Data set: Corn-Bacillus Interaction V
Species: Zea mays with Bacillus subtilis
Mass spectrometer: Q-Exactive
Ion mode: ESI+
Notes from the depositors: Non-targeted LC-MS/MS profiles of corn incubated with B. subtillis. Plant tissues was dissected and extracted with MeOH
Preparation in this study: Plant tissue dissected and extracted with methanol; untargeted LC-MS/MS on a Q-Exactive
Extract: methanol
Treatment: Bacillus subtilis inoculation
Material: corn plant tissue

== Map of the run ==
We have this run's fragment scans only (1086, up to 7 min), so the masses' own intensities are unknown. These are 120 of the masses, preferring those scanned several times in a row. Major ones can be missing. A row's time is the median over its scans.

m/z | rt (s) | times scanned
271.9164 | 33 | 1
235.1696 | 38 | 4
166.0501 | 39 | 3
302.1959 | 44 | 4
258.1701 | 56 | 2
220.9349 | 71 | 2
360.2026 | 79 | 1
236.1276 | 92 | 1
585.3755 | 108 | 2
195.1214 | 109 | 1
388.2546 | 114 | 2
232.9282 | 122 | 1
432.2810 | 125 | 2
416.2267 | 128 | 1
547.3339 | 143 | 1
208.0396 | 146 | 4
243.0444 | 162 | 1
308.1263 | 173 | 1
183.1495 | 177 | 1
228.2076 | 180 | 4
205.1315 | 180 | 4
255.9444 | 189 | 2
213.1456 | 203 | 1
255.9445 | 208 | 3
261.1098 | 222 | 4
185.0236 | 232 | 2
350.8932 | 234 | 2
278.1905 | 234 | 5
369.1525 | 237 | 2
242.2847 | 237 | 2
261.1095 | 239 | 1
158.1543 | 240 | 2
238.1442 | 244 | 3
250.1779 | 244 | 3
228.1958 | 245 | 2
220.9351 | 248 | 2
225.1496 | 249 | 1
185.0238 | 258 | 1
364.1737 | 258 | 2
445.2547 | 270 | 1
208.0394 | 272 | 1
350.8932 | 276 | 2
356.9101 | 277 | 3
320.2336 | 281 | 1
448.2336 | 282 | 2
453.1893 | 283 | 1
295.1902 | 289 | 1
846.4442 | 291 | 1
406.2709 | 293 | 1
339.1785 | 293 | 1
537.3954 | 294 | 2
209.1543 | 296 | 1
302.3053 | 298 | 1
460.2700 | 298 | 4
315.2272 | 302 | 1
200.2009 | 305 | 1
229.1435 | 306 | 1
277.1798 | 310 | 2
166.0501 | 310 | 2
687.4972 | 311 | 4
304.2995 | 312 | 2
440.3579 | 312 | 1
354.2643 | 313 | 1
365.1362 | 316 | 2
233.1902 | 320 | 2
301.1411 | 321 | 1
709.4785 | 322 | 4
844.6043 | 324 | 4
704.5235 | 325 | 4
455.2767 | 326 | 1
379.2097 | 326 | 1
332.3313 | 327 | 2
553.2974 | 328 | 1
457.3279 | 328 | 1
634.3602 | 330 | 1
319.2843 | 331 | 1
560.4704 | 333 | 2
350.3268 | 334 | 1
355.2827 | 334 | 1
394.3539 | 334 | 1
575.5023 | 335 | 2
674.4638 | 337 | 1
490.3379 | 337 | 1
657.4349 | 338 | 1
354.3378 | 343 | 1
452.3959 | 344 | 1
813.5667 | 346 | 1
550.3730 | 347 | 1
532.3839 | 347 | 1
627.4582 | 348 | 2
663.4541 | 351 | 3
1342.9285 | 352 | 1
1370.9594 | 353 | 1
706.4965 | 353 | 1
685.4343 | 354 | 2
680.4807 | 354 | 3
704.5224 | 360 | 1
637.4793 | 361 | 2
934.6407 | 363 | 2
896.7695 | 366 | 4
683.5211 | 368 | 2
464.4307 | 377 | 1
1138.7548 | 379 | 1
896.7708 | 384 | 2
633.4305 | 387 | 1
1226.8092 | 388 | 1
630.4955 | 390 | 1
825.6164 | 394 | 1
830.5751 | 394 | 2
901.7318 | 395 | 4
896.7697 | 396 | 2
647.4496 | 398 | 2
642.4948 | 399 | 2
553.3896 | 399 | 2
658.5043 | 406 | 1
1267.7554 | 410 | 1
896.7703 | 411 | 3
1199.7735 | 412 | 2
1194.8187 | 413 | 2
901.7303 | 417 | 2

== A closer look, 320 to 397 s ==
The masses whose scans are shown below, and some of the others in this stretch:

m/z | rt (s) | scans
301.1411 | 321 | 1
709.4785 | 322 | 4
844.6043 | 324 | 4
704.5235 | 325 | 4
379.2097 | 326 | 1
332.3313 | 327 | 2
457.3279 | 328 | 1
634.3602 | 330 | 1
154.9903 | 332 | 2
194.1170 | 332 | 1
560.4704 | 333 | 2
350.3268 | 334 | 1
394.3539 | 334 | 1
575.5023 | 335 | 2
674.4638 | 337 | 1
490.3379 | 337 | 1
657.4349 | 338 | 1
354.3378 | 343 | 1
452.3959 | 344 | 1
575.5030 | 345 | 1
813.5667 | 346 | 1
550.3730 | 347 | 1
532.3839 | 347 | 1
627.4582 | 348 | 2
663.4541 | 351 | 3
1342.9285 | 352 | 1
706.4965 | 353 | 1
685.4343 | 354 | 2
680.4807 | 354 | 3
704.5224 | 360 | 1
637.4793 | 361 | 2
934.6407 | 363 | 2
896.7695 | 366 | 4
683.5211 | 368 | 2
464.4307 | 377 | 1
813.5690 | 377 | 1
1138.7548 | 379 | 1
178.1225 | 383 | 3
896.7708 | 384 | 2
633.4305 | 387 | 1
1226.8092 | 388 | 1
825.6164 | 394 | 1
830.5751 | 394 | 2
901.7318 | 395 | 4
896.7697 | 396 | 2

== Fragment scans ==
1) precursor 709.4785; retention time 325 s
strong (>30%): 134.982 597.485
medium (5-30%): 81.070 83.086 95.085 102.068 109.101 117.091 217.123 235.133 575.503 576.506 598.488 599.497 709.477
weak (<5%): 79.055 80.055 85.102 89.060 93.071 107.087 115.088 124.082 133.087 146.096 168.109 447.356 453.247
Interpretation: Ion C38H71NaO8P+, likely [M+Na]+ of C38H71O8P; structure open. Likely class: Glycerophospholipids.
Fragment ions: 81.070 = C6H9+; 83.086 = C6H11+; 85.102 = C6H13+; 93.071 = C7H9+; 95.085 = C7H11+; 109.101 = C8H13+; 117.091 = C6H13O2+; 134.982 = CH5NaO4P+; 217.123 = C14H17O2+; 235.133 = C14H19O3+; 709.477 = C38H71NaO8P+ precursor
Candidates for C38H71O8P [M+Na]+, with the chance of each: CCCCCC=CCC=CCCCCCCCC(=O)OC(COC(=O)CCCCCCCCCCCCCCC)COP(=O)(O)OC: 21%; CCCC=CCC=CCCCCCCCC(=O)OC(COC(=O)CCCCCCCCCCCCCCCCC)COP(=O)(O)OC: 4%; CCCCCC=CCC=CCCCCCCCCCC(=O)OC(COC(=O)CCCCCCCCCCCCC)COP(=O)(O)OC: 3%; CCCCCCC=CCC=CCCCCCCCC(=O)OC(COC(=O)CCCCCCCCCCCCCC)COP(=O)(O)OC: 3%; other: 69%

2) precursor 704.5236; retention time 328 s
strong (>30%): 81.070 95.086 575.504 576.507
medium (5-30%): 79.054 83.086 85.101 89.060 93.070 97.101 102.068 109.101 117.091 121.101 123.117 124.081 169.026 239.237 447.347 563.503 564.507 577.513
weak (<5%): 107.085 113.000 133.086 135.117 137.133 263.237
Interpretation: Elutes with scan 1, and the two masses fit one molecule, C38H71O8P, as [M+Na]+ there and [M+NH4]+ here. That would make the ion C38H75NO8P+.
Fragment ions: 79.054 = C6H7+; 81.070 = C6H9+; 83.086 = C6H11+; 85.101 = C6H13+; 93.070 = C7H9+; 95.086 = C7H11+; 97.101 = C7H13+; 107.085 = C8H11+; 109.101 = C8H13+; 113.000 = CH6O4P+; 117.091 = C6H13O2+; 121.101 = C9H13+; 123.117 = C9H15+; 135.117 = C10H15+; 137.133 = C10H17+; 169.026 = C4H10O5P+; 239.237 = C16H31O+; 263.237 = C18H31O+; 563.503 = C36H67O4+; 575.504 = C37H67O4+

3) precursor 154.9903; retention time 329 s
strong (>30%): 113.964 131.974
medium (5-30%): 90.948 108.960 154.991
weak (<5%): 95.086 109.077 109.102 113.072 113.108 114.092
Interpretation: Likely inorganic or metal-containing ion.

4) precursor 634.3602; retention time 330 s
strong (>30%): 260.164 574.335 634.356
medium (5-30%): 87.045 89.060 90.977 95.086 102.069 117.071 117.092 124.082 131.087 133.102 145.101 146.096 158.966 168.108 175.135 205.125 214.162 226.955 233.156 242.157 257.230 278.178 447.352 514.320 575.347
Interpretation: Formula: undetermined. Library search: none.

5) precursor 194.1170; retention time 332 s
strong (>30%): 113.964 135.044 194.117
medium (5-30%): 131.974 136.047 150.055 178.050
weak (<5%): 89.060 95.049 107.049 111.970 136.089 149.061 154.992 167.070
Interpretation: Ion C11H16NO2+, likely [M+H]+ of C11H15NO2; structure open.
Fragment ions: 95.049 = C6H7O+ (loss of C5H9NO); 107.049 = C7H7O+ (loss of C4H9NO); 135.044 = C8H7O2+ (loss of C3H9N); 150.055 = C8H8NO2+ (loss of C3H8); 194.117 = C11H16NO2+ precursor

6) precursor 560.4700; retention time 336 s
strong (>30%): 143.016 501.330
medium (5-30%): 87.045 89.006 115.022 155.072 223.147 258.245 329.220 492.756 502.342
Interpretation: Ion formula probably C32H66NO4S+. A better scan would help confirm this.

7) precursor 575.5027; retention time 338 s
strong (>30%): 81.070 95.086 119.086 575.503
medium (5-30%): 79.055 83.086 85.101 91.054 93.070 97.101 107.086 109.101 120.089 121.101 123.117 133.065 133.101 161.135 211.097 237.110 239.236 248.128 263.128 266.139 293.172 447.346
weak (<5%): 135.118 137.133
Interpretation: Formula candidates: C37H67O4+ 0.48. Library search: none.

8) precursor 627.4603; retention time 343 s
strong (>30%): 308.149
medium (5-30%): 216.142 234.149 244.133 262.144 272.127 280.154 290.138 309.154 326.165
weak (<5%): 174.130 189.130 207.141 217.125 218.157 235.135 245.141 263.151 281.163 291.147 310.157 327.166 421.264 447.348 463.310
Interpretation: Ion formula probably C34H63N2O8+. A better scan would help confirm this.
Fragment ions: 234.149 = C14H20NO2+; 244.133 = C15H18NO2+; 262.144 = C15H20NO3+; 272.127 = C16H18NO3+; 280.154 = C15H22NO4+; 290.138 = C16H20NO4+; 308.149 = C16H22NO5+; 447.348 = C28H47O4+

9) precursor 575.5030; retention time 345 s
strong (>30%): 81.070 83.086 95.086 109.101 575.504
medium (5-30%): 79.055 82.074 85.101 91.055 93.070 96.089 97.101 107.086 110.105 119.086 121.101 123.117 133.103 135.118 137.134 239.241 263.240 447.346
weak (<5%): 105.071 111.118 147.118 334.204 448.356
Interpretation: Formula candidates: C37H67O4+ 0.74. Under C37H67O4+: assigned product ions: 447.346 C28H47O4+, 123.117 C9H15+, 121.101 C9H13+, 119.086 C9H11+, 109.101 C8H13+, 107.086 C8H11+, 97.101 C7H13+, 95.086 C7H11+, 93.070 C7H9+, 91.055 C7H7+, 85.101 C6H13+, 83.086 C6H11+, 81.070 C6H9+, 79.055 C6H7+. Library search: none.

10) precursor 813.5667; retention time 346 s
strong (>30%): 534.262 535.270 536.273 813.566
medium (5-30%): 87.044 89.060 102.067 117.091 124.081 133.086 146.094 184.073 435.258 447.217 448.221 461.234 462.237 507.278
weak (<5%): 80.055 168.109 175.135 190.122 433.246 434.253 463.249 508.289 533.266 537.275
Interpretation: Formula: undetermined. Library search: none.

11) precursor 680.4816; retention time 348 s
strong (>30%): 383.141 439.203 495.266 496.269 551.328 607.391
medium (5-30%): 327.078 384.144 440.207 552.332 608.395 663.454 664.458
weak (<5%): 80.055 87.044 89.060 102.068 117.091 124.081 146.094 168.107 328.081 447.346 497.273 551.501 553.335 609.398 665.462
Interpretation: Likely Tris(2,4-di-tert-butylphenyl)phosphate, CC(C)(C)c1ccc(OP(=O)(Oc2ccc(C(C)(C)C)cc2C(C)(C)C)Oc2ccc(C(C)(C)C)cc2C(C)(C)C)c(C(C)(C)C)c1 (C42H63O4P, [M+NH4]+). Likely class: Organic phosphoric acids and derivatives.
Fragment ions: 327.078 = C18H16O4P+; 383.141 = C22H24O4P+; 439.203 = C26H32O4P+; 495.266 = C30H40O4P+; 551.328 = C34H48O4P+; 607.391 = C38H56O4P+ (loss of C4H11N); 663.454 = C42H64O4P+ (loss of NH3)
Candidates for C42H63O4P [M+NH4]+, with the chance of each: Tris(2,4-di-tert-butylphenyl)phosphate, CC(C)(C)c1ccc(OP(=O)(Oc2ccc(C(C)(C)C)cc2C(C)(C)C)Oc2ccc(C(C)(C)C)cc2C(C)(C)C)c(C(C)(C)C)c1: 85%; other: 15%

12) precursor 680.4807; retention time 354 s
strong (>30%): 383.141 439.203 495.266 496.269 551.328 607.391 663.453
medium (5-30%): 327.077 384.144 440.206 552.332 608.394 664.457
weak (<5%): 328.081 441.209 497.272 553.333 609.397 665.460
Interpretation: Likely Tris(2,4-di-tert-butylphenyl)phosphate, CC(C)(C)c1ccc(OP(=O)(Oc2ccc(C(C)(C)C)cc2C(C)(C)C)Oc2ccc(C(C)(C)C)cc2C(C)(C)C)c(C(C)(C)C)c1 (C42H63O4P, [M+NH4]+). Likely class: Organic phosphoric acids and derivatives.
Fragment ions: 327.077 = C18H16O4P+; 383.141 = C22H24O4P+; 439.203 = C26H32O4P+; 495.266 = C30H40O4P+; 551.328 = C34H48O4P+; 607.391 = C38H56O4P+ (loss of C4H11N); 663.453 = C42H64O4P+ (loss of NH3)
Candidates for C42H63O4P [M+NH4]+, with the chance of each: Tris(2,4-di-tert-butylphenyl)phosphate, CC(C)(C)c1ccc(OP(=O)(Oc2ccc(C(C)(C)C)cc2C(C)(C)C)Oc2ccc(C(C)(C)C)cc2C(C)(C)C)c(C(C)(C)C)c1: 85%; other: 15%

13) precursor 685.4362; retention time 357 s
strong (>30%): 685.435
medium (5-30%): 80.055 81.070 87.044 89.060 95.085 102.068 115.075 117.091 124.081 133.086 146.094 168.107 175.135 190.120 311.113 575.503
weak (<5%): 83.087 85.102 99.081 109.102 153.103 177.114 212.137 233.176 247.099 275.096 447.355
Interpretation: Comes out with scan 11, and together they fit one molecule, C42H63O4P, as [M+NH4]+ there and [M+Na]+ here. The ion is then C42H63NaO4P+.

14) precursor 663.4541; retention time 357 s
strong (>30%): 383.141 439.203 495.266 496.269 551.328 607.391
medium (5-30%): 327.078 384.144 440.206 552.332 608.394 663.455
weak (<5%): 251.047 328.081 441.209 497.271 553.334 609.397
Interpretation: Appears at about the same time as scan 11, and together they fit one molecule, C42H63O4P, as [M+NH4]+ there and [M+H]+ here. Neutral formula C42H63O4P ([M+H]+); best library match Tris(2,4-di-tert-butylphenyl)phosphate, SMILES CC(C)(C)c1ccc(OP(=O)(Oc2ccc(C(C)(C)C)cc2C(C)(C)C)Oc2ccc(C(C)(C)C)cc2C(C)(C)C)c(C(C)(C)C)c1. (Organic acids and derivatives / Organic phosphoric acids and derivatives).
Fragment ions: 327.078 = C18H16O4P+; 383.141 = C22H24O4P+; 439.203 = C26H32O4P+; 495.266 = C30H40O4P+; 551.328 = C34H48O4P+; 607.391 = C38H56O4P+ (loss of C4H8); 663.455 = C42H64O4P+ precursor

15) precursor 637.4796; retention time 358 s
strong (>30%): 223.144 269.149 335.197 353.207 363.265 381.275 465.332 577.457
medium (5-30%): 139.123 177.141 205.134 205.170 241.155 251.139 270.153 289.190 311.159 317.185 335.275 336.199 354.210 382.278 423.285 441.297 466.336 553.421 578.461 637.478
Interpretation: Mass differences fit C2H4O2 to 577.457. Formula candidates: C36H65N2O7+ 0.51. Under C36H65N2O7+: peaks explained: 577.457 C34H61N2O5+, 553.421 C31H57N2O6+, 465.332 C26H45N2O5+, 441.297 C23H41N2O6+, 423.285 C23H39N2O5+, 381.275 C21H37N2O4+, 363.265 C21H35N2O3+, 353.207 C18H29N2O5+, 335.275 C25H35+, 335.197 C18H27N2O4+, 317.185 C18H25N2O3+, 311.159 C15H23N2O5+, 289.190 C17H25N2O2+, 269.149 C13H21N2O4+, 251.139 C13H19N2O3+, 241.155 C12H21N2O3+, 223.144 C12H19N2O2+, 205.170 C13H21N2+, 205.134 C12H17N2O+, 139.123 C8H15N2+. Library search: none.

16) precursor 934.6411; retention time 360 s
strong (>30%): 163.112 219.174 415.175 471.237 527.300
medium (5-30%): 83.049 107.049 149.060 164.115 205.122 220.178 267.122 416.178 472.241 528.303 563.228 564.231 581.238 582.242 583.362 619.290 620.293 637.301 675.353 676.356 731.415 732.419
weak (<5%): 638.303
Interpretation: Likely CC(C)(C)c1cc(CCC(=O)OCC(CO)(COC(=O)CCc2cc(C(C)(C)C)c(O)c(C(C)(C)C)c2)COC(=O)CCc2cc(C(C)(C)C)c(O)c(C(C)(C)C)c2)cc(C(C)(C)C)c1O (C56H84O10, [M+NH4]+).
Fragment ions: 83.049 = C5H7O+; 107.049 = C7H7O+ hydroxybenzyl; 149.060 = C9H9O2+; 163.112 = C11H15O+; 205.122 = C13H17O2+; 219.174 = C15H23O+ (*Cc1cc(C(C)(C)C)c(O)c(C(C)(C)C)c1); 267.122 = C14H19O5+; 415.175 = C23H27O7+; 471.237 = C27H35O7+; 527.300 = C31H43O7+; 581.238 = C32H37O10+; 583.362 = C35H51O7+; 637.301 = C36H45O10+
Candidates for C56H84O10 [M+NH4]+, with the chance of each: CC(C)(C)c1cc(CCC(=O)OCC(CO)(COC(=O)CCc2cc(C(C)(C)C)c(O)c(C(C)(C)C)c2)COC(=O)CCc2cc(C(C)(C)C)c(O)c(C(C)(C)C)c2)cc(C(C)(C)C)c1O: 75%; other: 25%

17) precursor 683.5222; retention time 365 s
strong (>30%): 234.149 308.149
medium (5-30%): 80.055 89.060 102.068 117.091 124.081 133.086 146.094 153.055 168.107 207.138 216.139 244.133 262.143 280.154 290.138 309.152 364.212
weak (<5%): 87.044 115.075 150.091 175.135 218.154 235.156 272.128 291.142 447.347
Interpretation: Ion formula probably C38H71N2O8+.
Fragment ions: 87.044 = C4H7O2+; 117.091 = C6H13O2+; 153.055 = C8H9O3+; 207.138 = C13H19O2+; 216.139 = C14H18NO+; 234.149 = C14H20NO2+; 244.133 = C15H18NO2+; 262.143 = C15H20NO3+; 272.128 = C16H18NO3+; 280.154 = C15H22NO4+; 290.138 = C16H20NO4+; 308.149 = C16H22NO5+; 364.212 = C20H30NO5+; 447.347 = C28H47O4+

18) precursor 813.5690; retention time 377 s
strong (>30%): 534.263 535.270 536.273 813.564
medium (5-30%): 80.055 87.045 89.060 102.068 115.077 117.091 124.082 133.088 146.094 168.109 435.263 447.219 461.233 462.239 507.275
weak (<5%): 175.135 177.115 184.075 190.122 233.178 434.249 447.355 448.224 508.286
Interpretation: Formula: undetermined. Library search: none.

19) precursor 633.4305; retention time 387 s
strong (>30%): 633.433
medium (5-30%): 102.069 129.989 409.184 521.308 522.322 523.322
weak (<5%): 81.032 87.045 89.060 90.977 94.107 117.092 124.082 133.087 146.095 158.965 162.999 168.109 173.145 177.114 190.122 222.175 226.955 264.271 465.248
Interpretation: Ion formula probably C35H62NaO8+. A better scan would help confirm this.
Fragment ions: 81.032 = C3H6NaO+; 87.045 = C4H7O2+; 117.092 = C6H13O2+; 129.989 = C4H2O5+•; 162.999 = C6H4NaO4+; 409.184 = C19H30NaO8+; 465.248 = C23H38NaO8+; 521.308 = C27H46NaO8+; 523.322 = C27H48NaO8+; 633.433 = C35H62NaO8+ precursor

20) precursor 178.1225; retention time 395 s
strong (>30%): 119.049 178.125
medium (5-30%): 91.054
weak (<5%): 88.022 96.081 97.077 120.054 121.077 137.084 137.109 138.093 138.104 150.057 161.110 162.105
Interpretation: Mass differences fit C3H9N to 119.049. Formula candidates: C11H16NO+ 0.76. Top candidate: [M+H]+ of C11H15NO. Under C11H16NO+: assigned ions: 119.049 C8H7O+, 96.081 C6H10N+, 91.054 C7H7+. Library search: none.

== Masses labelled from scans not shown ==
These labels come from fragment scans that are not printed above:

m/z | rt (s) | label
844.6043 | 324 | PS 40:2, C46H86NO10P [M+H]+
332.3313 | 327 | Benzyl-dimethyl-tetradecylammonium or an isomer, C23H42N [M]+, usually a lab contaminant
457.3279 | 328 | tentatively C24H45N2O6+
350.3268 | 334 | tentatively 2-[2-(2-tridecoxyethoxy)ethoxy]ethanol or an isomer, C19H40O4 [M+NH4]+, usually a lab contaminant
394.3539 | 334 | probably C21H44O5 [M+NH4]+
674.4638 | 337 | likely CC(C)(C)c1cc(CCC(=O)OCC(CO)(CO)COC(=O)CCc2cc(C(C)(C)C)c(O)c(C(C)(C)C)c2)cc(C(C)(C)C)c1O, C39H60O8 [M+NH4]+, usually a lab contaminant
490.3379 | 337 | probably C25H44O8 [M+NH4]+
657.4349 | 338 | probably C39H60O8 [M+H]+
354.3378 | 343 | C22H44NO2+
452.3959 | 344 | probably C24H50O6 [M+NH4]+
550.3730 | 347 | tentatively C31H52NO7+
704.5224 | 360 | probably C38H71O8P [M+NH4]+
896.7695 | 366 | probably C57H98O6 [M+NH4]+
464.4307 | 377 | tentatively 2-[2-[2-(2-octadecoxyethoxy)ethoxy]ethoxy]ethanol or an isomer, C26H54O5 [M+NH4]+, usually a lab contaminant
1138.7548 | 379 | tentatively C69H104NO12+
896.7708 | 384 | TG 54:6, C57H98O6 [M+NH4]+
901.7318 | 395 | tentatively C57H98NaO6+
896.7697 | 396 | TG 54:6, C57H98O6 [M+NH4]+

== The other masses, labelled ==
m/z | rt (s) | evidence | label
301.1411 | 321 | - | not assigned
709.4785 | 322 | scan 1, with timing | probably [M+Na]+ of the molecule that gives 704.5235 (C38H71O8P)
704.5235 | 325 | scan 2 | probably C38H71O8P [M+NH4]+
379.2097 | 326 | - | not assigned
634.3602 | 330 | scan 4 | not assigned
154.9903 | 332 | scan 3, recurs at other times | probably an inorganic or metal-containing ion (perhaps background, or a peak's tail)
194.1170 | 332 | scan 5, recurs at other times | probably C11H15NO2 [M+H]+ (perhaps background, or a peak's tail)
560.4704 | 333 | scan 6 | tentatively C32H66NO4S+
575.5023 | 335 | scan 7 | not assigned
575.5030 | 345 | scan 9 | not assigned
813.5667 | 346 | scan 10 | not assigned
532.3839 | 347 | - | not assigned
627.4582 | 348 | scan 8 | tentatively C34H63N2O8+
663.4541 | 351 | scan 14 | putatively Tris(2,4-di-tert-butylphenyl)phosphate, C42H63O4P [M+H]+, usually a lab contaminant
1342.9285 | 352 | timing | probably [2M+NH4]+ of the molecule that gives 663.4541 (putatively Tris(2,4-di-tert-butylphenyl)phosphate), usually a lab contaminant
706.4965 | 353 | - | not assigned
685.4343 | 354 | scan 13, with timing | probably [M+Na]+ of the molecule that gives 663.4541 (putatively Tris(2,4-di-tert-butylphenyl)phosphate), usually a lab contaminant
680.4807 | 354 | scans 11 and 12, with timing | probably [M+NH4]+ of the molecule that gives 663.4541 (putatively Tris(2,4-di-tert-butylphenyl)phosphate), usually a lab contaminant
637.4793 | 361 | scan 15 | not assigned
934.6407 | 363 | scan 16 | likely CC(C)(C)c1cc(CCC(=O)OCC(CO)(COC(=O)CCc2cc(C(C)(C)C)c(O)c(C(C)(C)C)c2)COC(=O)CCc2cc(C(C)(C)C)c(O)c(C(C)(C)C)c2)cc(C(C)(C)C)c1O, C56H84O10 [M+NH4]+, usually a lab contaminant
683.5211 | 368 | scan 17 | tentatively C38H71N2O8+
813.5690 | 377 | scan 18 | not assigned
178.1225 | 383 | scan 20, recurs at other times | not assigned (perhaps background, or a peak's tail)
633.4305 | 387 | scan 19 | tentatively C35H62NaO8+
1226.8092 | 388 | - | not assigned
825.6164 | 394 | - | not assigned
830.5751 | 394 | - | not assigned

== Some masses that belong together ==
- At 325 s, 2 masses probably come from one molecule, C38H71O8P: 704.5235 [M+NH4]+ and 709.4785 [M+Na]+.
- At 351 s, 4 masses probably come from one molecule, putatively Tris(2,4-di-tert-butylphenyl)phosphate (C42H63O4P), usually a lab contaminant: 663.4541 [M+H]+, 685.4343 [M+Na]+, 680.4807 [M+NH4]+ and 1342.9285 [2M+NH4]+.